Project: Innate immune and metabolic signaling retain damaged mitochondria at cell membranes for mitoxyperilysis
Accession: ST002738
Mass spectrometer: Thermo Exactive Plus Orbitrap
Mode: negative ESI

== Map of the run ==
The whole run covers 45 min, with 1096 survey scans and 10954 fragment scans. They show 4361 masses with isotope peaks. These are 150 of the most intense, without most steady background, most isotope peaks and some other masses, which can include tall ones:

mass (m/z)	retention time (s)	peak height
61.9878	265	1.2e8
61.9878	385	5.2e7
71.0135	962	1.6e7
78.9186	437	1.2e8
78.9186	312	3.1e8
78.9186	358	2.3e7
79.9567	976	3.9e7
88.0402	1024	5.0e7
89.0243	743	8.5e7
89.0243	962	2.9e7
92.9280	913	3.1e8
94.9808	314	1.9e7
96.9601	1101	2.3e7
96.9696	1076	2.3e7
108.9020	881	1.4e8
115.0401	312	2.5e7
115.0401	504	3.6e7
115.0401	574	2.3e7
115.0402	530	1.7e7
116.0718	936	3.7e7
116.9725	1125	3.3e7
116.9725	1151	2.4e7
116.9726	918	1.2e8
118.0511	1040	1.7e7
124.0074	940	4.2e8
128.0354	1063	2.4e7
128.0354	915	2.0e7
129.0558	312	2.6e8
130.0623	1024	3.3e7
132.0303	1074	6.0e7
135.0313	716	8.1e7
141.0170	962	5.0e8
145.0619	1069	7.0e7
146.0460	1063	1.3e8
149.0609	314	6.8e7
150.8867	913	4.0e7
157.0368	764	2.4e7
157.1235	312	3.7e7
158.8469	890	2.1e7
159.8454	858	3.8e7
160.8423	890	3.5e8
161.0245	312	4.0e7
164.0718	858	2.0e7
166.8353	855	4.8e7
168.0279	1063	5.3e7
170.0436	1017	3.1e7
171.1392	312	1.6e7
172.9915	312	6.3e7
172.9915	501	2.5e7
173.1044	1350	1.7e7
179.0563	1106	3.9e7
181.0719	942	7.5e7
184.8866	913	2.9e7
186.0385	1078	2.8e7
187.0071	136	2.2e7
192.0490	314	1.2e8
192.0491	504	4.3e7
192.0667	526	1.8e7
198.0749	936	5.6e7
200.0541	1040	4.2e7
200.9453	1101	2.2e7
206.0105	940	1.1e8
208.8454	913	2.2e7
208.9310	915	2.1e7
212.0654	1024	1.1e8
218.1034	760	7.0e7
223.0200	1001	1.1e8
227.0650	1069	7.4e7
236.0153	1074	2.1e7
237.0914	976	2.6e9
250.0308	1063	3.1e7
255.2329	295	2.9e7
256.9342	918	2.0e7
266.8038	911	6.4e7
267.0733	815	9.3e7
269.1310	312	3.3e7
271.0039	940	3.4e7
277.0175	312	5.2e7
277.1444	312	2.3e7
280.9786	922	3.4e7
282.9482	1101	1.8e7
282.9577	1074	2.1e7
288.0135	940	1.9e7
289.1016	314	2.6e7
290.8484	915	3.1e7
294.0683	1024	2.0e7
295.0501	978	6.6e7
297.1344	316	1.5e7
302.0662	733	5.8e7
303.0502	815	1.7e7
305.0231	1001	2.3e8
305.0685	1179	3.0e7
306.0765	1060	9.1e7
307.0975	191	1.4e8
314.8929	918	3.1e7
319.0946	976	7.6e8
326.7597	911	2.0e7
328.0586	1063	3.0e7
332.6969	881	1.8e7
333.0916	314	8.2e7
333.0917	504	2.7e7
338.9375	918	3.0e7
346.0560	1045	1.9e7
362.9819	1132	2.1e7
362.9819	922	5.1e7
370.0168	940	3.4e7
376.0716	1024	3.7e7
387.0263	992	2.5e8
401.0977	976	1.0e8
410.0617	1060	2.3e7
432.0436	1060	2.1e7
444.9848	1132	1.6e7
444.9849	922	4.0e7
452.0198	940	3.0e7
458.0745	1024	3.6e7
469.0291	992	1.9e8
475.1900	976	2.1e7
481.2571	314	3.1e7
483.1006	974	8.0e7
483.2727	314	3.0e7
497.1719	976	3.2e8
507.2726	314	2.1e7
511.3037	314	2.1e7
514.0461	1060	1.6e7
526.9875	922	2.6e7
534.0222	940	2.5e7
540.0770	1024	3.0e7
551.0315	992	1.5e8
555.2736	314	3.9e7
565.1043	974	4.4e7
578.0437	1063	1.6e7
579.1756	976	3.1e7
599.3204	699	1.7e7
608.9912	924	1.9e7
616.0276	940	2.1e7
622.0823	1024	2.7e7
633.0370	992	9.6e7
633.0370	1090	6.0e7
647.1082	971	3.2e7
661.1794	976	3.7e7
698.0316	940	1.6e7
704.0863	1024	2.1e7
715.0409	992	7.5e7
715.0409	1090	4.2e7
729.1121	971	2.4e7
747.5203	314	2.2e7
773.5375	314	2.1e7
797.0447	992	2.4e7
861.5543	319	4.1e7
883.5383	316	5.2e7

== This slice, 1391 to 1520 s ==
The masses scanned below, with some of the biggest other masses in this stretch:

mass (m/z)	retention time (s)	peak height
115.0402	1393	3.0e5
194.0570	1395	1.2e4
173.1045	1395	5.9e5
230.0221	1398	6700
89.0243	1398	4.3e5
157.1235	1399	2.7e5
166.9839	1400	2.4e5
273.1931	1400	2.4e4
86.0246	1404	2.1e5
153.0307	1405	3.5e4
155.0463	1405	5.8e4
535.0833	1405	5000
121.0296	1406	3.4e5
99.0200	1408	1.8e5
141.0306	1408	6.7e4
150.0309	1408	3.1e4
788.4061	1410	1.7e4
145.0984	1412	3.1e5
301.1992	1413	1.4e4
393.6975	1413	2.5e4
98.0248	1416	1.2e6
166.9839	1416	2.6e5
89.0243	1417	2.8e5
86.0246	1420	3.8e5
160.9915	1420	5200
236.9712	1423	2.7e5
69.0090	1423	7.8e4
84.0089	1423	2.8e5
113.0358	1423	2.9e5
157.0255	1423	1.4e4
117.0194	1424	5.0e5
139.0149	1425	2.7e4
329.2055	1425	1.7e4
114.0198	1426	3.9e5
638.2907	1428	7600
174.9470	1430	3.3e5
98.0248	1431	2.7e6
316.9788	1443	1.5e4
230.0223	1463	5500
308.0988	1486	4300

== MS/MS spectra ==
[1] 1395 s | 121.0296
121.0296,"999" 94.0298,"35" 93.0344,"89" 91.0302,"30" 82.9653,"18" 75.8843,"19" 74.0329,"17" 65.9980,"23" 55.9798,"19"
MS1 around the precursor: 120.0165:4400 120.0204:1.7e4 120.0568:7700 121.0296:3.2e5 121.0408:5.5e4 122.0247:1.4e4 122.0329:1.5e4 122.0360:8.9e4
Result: Ion C7H5O2-, likely [M-H]- of C7H6O2; structure open.

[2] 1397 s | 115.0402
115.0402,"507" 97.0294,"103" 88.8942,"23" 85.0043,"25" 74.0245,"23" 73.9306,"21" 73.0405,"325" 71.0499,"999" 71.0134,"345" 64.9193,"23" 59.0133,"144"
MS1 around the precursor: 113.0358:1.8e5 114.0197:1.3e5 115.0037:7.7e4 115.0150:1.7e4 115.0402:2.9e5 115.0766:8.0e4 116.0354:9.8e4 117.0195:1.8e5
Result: Composition C5H7O3-; not identified further. (p = 1.00).
Fragment ions: 115.0402 C5H7O3- precursor; 97.0294 C5H5O2- (H2O lost); 71.0499 C4H7O- (CO2 lost); 71.0134 C3H3O2- (C2H4O lost); 59.0133 C2H3O2- (C3H4O lost)

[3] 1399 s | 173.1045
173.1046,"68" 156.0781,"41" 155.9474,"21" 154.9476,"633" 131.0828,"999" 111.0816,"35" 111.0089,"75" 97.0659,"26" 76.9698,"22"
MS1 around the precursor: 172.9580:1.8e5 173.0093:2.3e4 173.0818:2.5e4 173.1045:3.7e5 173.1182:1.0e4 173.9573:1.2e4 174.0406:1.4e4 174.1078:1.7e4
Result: [M-H]- of C6H14N4O2, probably Arginine, NC(N)=NCCCC(N)C(=O)O. (p = 0.79).
Candidates for C6H14N4O2 [M-H]-, with the chance of each: Arginine, NC(N)=NCCCC(N)C(=O)O: 79%; other: 21%
Fragment ions: 173.1046 C6H13N4O2- precursor; 156.0781 C6H10N3O2- (NH3 lost); 131.0828 C5H11N2O2- (CH2N2 lost)

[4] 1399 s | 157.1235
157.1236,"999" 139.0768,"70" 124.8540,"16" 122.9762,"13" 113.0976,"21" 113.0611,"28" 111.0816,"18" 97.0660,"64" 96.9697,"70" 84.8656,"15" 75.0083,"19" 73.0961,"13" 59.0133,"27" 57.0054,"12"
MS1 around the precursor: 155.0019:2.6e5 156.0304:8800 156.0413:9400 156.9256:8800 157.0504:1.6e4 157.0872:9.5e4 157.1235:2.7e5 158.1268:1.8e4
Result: Ion C9H17O2-, likely [M-H]- of C9H18O2; structure open.

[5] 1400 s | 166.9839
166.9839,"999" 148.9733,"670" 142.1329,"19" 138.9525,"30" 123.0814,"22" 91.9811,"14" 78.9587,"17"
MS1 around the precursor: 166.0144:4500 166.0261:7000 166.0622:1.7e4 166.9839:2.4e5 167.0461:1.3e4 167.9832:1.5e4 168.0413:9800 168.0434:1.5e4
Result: Neutral losses: H2O to 148.9733. Ranked ion formulas (unconfirmed): C4H7O3S2- 0.53. The first would be C4H8O3S2 as [M-H]-. Under C4H7O3S2-: fragments: 148.9733 C4H5O2S2-, 138.9525 C2H3O3S2-. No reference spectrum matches.

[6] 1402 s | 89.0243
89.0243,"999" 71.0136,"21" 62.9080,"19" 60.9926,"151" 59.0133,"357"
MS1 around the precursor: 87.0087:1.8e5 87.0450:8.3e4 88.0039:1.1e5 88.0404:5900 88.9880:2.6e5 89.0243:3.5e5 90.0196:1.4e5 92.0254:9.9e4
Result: Ion C3H5O3-, likely [M-H]- of C3H6O3; structure open. (p = 0.89).
Candidates for C3H6O3 [M-H]-, with the chance of each: 3-hydroxypropionic acid, O=C(O)CCO: 49%; Dihydroxyacetone, O=C(CO)CO: 14%; oxetane-2,2-diol, OC1(O)CCO1: 3%; other: 34%
Fragment ions: 89.0243 C3H5O3- precursor; 71.0136 C3H3O2- (H2O lost); 60.9926 CHO3- (C2H4 lost); 59.0133 C2H3O2- (CH2O lost)

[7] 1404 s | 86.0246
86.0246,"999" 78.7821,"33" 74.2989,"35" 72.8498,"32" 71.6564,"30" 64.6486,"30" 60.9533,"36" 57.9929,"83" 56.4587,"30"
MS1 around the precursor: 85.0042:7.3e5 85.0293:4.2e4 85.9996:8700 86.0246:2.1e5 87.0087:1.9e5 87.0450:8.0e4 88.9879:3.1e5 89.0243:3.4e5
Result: Composition C3H4NO2-; not identified further. This scan alone may not settle the call.

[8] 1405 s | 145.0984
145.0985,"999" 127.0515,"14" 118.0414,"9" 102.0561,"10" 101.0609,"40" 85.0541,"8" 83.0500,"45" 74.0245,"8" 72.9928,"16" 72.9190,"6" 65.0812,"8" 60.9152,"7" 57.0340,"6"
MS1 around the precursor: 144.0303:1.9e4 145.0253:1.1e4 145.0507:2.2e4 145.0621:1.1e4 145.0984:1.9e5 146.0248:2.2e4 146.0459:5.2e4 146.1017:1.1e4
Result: Composition C6H13N2O2-; not identified further. (p = 0.99).
Fragment ions: 145.0985 C6H13N2O2- precursor; 102.0561 C4H8NO2- (C2H5N lost); 101.0609 C5H9O2- (CH4N2 lost); 83.0500 C5H7O- (CH6N2O lost); 74.0245 C2H4NO2- (C4H9N lost); 57.0340 C3H5O- (C3H8N2O lost)

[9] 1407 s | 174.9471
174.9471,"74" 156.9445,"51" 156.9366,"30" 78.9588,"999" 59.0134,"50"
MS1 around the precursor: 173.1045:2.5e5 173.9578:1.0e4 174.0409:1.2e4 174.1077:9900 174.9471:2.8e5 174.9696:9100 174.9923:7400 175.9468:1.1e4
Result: Reads as inorganic or metal-containing ion. (p = 0.80)

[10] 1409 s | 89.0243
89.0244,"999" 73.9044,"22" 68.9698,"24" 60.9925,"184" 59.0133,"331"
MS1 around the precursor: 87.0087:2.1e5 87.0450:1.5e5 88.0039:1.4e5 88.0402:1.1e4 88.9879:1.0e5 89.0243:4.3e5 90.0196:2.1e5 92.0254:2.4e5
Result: Ion C3H5O3-, likely [M-H]- of C3H6O3; structure open. This scan alone may not settle the call. (p = 0.83).
Candidates for C3H6O3 [M-H]-, with the chance of each: 3-hydroxypropionic acid, O=C(O)CCO: 14%; Methoxyacetic acid, COCC(=O)O: 5%; oxetane-2,2-diol, OC1(O)CCO1: 5%; 2-(hydroxymethyl)oxiran-2-ol, OCC1(O)CO1: 5%; 3-(hydroxymethyl)oxiran-2-ol, OCC1OC1O: 4%; other: 67%
Fragment ions: 89.0244 C3H5O3- precursor; 60.9925 CHO3- (C2H4 lost); 59.0133 C2H3O2- (CH2O lost)

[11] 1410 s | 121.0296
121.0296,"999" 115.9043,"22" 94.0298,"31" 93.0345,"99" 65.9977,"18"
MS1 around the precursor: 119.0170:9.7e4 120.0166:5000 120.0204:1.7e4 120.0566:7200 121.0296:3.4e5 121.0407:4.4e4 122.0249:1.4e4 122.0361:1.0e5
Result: Ion C7H5O2-, likely [M-H]- of C7H6O2; structure open. (p = 0.98).
Candidates for C7H6O2 [M-H]-, with the chance of each: 3-Hydroxybenzaldehyde, O=Cc1cccc(O)c1: 13%; 4-hydroxybenzaldehyde, O=Cc1ccc(O)cc1: 9%; 2-hydroxy-4-methylidenecyclohexa-2,5-dien-1-one, C=C1C=CC(=O)C(O)=C1: 5%; other: 73%
Fragment ions: 121.0296 C7H5O2- precursor; 93.0345 C6H5O- (CO lost)

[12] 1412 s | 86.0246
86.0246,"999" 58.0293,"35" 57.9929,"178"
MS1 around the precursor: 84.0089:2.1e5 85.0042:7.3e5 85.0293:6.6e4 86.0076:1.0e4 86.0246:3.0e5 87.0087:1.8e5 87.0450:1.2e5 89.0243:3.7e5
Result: Ion formula probably C3H4NO2-. (p = 0.73).
Fragment ions: 86.0246 C3H4NO2- precursor; 58.0293 C2H4NO- (CO lost); 57.9929 CNO2- (C2H4 lost)

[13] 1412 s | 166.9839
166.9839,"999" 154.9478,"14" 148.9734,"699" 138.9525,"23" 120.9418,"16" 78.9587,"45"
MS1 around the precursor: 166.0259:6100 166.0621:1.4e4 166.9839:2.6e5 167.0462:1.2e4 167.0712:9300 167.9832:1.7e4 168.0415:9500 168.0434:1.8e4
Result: Neutral losses: H2O to 148.9734. Ranked ion formulas (unconfirmed): C4H7O3S2- 0.53. The first would be C4H8O3S2 as [M-H]-. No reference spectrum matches.

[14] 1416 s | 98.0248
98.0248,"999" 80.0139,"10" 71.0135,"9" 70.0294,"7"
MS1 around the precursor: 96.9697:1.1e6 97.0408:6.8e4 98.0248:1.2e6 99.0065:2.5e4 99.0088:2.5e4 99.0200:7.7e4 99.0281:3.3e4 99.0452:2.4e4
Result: Composition C4H4NO2-; not identified further. (p = 1.00).
Fragment ions: 98.0248 C4H4NO2- precursor; 80.0139 C4H2NO- (H2O lost); 71.0135 C3H3O2- (HCN lost); 70.0294 C3H4NO- (CO lost)

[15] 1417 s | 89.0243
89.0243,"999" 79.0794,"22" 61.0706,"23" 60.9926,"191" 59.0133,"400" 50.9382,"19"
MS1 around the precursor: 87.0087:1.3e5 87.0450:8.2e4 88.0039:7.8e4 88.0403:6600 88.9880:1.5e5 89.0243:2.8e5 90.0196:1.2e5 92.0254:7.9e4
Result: Ion C3H5O3-, likely [M-H]- of C3H6O3; structure open. (p = 0.88).
Candidates for C3H6O3 [M-H]-, with the chance of each: oxetane-2,2-diol, OC1(O)CCO1: 21%; 2-methyloxirane-2,3-diol, CC1(O)OC1O: 11%; Methoxyacetic acid, COCC(=O)O: 9%; Glyceraldehyde, O=CC(O)CO: 6%; other: 53%
Fragment ions: 89.0243 C3H5O3- precursor; 60.9926 CHO3- (C2H4 lost); 59.0133 C2H3O2- (CH2O lost)

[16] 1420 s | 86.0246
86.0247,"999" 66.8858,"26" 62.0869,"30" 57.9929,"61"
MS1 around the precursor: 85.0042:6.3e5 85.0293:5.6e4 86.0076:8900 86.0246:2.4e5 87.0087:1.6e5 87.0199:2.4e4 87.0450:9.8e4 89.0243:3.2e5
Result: Ion formula probably C3H4NO2-. (p = 0.52).
Candidates for C3H5NO2 [M-H]-, with the chance of each: Dehydroalanine, C=C(N)C(=O)O: 26%; other: 74%
Fragment ions: 86.0247 C3H4NO2- precursor; 57.9929 CNO2- (C2H4 lost)

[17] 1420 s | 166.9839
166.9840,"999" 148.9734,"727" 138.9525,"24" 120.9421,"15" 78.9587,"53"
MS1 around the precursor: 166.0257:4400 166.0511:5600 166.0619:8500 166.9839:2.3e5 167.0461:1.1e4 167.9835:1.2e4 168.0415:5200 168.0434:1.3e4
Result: Probably not a sample metabolite as such: iron adduct ion, FeC3H11O2S-. This scan alone may not settle the call. (p = 0.80)

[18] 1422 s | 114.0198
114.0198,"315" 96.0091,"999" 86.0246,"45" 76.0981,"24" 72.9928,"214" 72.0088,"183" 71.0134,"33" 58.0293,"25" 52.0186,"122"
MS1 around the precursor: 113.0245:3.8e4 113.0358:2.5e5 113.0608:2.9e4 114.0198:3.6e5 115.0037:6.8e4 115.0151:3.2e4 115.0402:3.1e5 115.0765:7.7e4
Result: Composition C4H4NO3-; not identified further. (p = 1.00).
Fragment ions: 114.0198 C4H4NO3- precursor; 96.0091 C4H2NO2- (H2O lost); 86.0246 C3H4NO2- (CO lost); 72.9928 C2HO3- (C2H3N lost); 72.0088 C2H2NO2- (C2H2O lost); 52.0186 C3H2N- (CH2O3 lost)

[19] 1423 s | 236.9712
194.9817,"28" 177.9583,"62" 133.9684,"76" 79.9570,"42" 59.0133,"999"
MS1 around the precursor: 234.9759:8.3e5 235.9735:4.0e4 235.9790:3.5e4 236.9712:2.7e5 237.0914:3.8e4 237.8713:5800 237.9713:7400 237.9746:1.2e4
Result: Fragments with one fitting formula: 59.0133 C2H3O2-. Ranked ion formulas (unconfirmed): C6H5O8S- 0.74. The first would be C6H6O8S as [M-H]-. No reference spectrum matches.

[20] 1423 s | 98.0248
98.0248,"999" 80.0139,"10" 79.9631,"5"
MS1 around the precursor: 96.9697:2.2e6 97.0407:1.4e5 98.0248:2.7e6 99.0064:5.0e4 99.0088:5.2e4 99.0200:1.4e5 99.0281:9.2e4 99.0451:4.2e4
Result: Composition C4H4NO2-; not identified further. (p = 0.98).
Fragment ions: 98.0248 C4H4NO2- precursor; 80.0139 C4H2NO- (H2O lost)

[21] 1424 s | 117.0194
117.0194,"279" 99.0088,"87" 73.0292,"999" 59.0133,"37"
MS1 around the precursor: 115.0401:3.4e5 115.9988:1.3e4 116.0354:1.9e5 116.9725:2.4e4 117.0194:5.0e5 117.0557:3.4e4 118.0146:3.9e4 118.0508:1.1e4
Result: [M-H]- of C4H6O4, probably Succinic acid, O=C(O)CCC(=O)O. (p = 0.78).
Candidates for C4H6O4 [M-H]-, with the chance of each: Succinic acid, O=C(O)CCC(=O)O: 78%; other: 22%
Fragment ions: 117.0194 C4H5O4- precursor; 99.0088 C4H3O3- (H2O lost); 73.0292 C3H5O2- (CO2 lost)

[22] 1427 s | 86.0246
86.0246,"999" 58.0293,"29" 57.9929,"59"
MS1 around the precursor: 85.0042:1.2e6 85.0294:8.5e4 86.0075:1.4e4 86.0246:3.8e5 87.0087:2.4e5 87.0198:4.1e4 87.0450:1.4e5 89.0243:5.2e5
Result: Ion formula probably C3H4NO2-. (p = 0.73).
Fragment ions: 86.0246 C3H4NO2- precursor; 58.0293 C2H4NO- (CO lost); 57.9929 CNO2- (C2H4 lost)

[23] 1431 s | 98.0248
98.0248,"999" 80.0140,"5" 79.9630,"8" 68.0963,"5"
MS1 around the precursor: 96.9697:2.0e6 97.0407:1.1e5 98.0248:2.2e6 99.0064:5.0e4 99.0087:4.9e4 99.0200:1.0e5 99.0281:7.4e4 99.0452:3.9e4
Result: Composition C4H4NO2-; not identified further.

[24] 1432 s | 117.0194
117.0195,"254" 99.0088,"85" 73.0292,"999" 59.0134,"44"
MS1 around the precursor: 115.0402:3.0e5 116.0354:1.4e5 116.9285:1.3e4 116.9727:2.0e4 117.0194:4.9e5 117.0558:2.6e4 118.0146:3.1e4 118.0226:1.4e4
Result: [M-H]- of C4H6O4, probably Succinic acid, O=C(O)CCC(=O)O. (p = 0.78).
Candidates for C4H6O4 [M-H]-, with the chance of each: Succinic acid, O=C(O)CCC(=O)O: 78%; other: 22%
Fragment ions: 117.0195 C4H5O4- precursor; 99.0088 C4H3O3- (H2O lost); 73.0292 C3H5O2- (CO2 lost); 59.0134 C2H3O2- acetate or sugar cross-ring ion

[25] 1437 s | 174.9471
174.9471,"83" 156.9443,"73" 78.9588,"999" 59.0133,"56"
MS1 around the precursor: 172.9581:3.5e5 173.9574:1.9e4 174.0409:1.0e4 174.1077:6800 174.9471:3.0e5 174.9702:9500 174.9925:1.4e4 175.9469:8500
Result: Reads as inorganic or metal-containing ion. (p = 0.80)

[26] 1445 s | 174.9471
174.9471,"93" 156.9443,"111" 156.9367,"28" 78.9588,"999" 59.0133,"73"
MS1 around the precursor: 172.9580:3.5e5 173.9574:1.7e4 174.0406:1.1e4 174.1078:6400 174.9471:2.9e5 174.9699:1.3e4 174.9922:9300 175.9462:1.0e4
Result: Reads as inorganic or metal-containing ion. (p = 0.80)

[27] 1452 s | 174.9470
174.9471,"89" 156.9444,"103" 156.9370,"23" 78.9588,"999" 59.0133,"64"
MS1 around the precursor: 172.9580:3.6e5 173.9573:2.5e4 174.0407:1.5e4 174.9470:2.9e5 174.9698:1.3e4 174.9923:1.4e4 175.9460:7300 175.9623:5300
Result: Reads as inorganic or metal-containing ion. (p = 0.80)

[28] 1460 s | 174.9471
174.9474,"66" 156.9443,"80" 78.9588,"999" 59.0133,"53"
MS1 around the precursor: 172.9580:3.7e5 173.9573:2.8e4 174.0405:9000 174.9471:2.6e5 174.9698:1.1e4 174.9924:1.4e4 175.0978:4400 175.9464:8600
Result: Reads as inorganic or metal-containing ion. (p = 0.80)

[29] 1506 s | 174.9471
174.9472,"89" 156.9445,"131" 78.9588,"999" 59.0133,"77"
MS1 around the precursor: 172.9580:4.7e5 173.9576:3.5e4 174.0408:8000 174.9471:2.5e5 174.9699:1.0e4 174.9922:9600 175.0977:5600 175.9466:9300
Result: Reads as inorganic or metal-containing ion. (p = 0.80)

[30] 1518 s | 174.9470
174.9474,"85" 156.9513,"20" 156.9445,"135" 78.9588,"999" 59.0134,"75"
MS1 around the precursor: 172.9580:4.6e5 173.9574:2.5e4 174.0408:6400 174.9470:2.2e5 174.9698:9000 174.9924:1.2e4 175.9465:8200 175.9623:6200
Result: Reads as inorganic or metal-containing ion. (p = 0.80)

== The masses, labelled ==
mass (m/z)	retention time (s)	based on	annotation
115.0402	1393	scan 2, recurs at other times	C5H7O3- (perhaps background, or a peak's tail)
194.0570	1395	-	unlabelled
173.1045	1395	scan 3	likely Arginine, C6H14N4O2 [M-H]-
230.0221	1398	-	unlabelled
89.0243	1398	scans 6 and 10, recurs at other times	probably C3H6O3 [M-H]- (perhaps background, or a peak's tail)
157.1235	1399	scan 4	probably C9H18O2 [M-H]-
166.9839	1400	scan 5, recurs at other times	unlabelled (perhaps background, or a peak's tail)
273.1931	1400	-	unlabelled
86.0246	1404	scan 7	probably C3H4NO2-
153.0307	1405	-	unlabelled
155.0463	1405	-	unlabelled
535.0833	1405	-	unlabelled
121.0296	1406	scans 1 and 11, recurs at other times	probably C7H6O2 [M-H]- (perhaps background, or a peak's tail)
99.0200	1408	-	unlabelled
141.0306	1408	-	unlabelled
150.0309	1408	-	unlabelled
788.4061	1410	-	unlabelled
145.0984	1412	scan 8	C6H13N2O2-
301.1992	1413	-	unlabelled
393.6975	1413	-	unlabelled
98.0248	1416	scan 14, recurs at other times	C4H4NO2- (perhaps background, or a peak's tail)
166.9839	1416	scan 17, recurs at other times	probably an iron adduct ion (perhaps background, or a peak's tail)
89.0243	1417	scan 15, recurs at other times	probably C3H6O3 [M-H]- (perhaps background, or a peak's tail)
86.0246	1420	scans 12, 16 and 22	tentatively C3H4NO2-
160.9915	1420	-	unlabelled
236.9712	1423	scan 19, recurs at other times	unlabelled (perhaps background, or a peak's tail)
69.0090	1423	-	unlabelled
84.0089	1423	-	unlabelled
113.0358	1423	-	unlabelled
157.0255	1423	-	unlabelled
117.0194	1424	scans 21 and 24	likely Succinic acid, C4H6O4 [M-H]-
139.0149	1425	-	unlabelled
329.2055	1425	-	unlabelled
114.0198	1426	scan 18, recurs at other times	C4H4NO3- (perhaps background, or a peak's tail)
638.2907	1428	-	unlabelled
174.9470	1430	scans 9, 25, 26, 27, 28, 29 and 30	probably an inorganic or metal-containing ion
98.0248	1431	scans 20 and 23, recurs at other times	C4H4NO2- (perhaps background, or a peak's tail)
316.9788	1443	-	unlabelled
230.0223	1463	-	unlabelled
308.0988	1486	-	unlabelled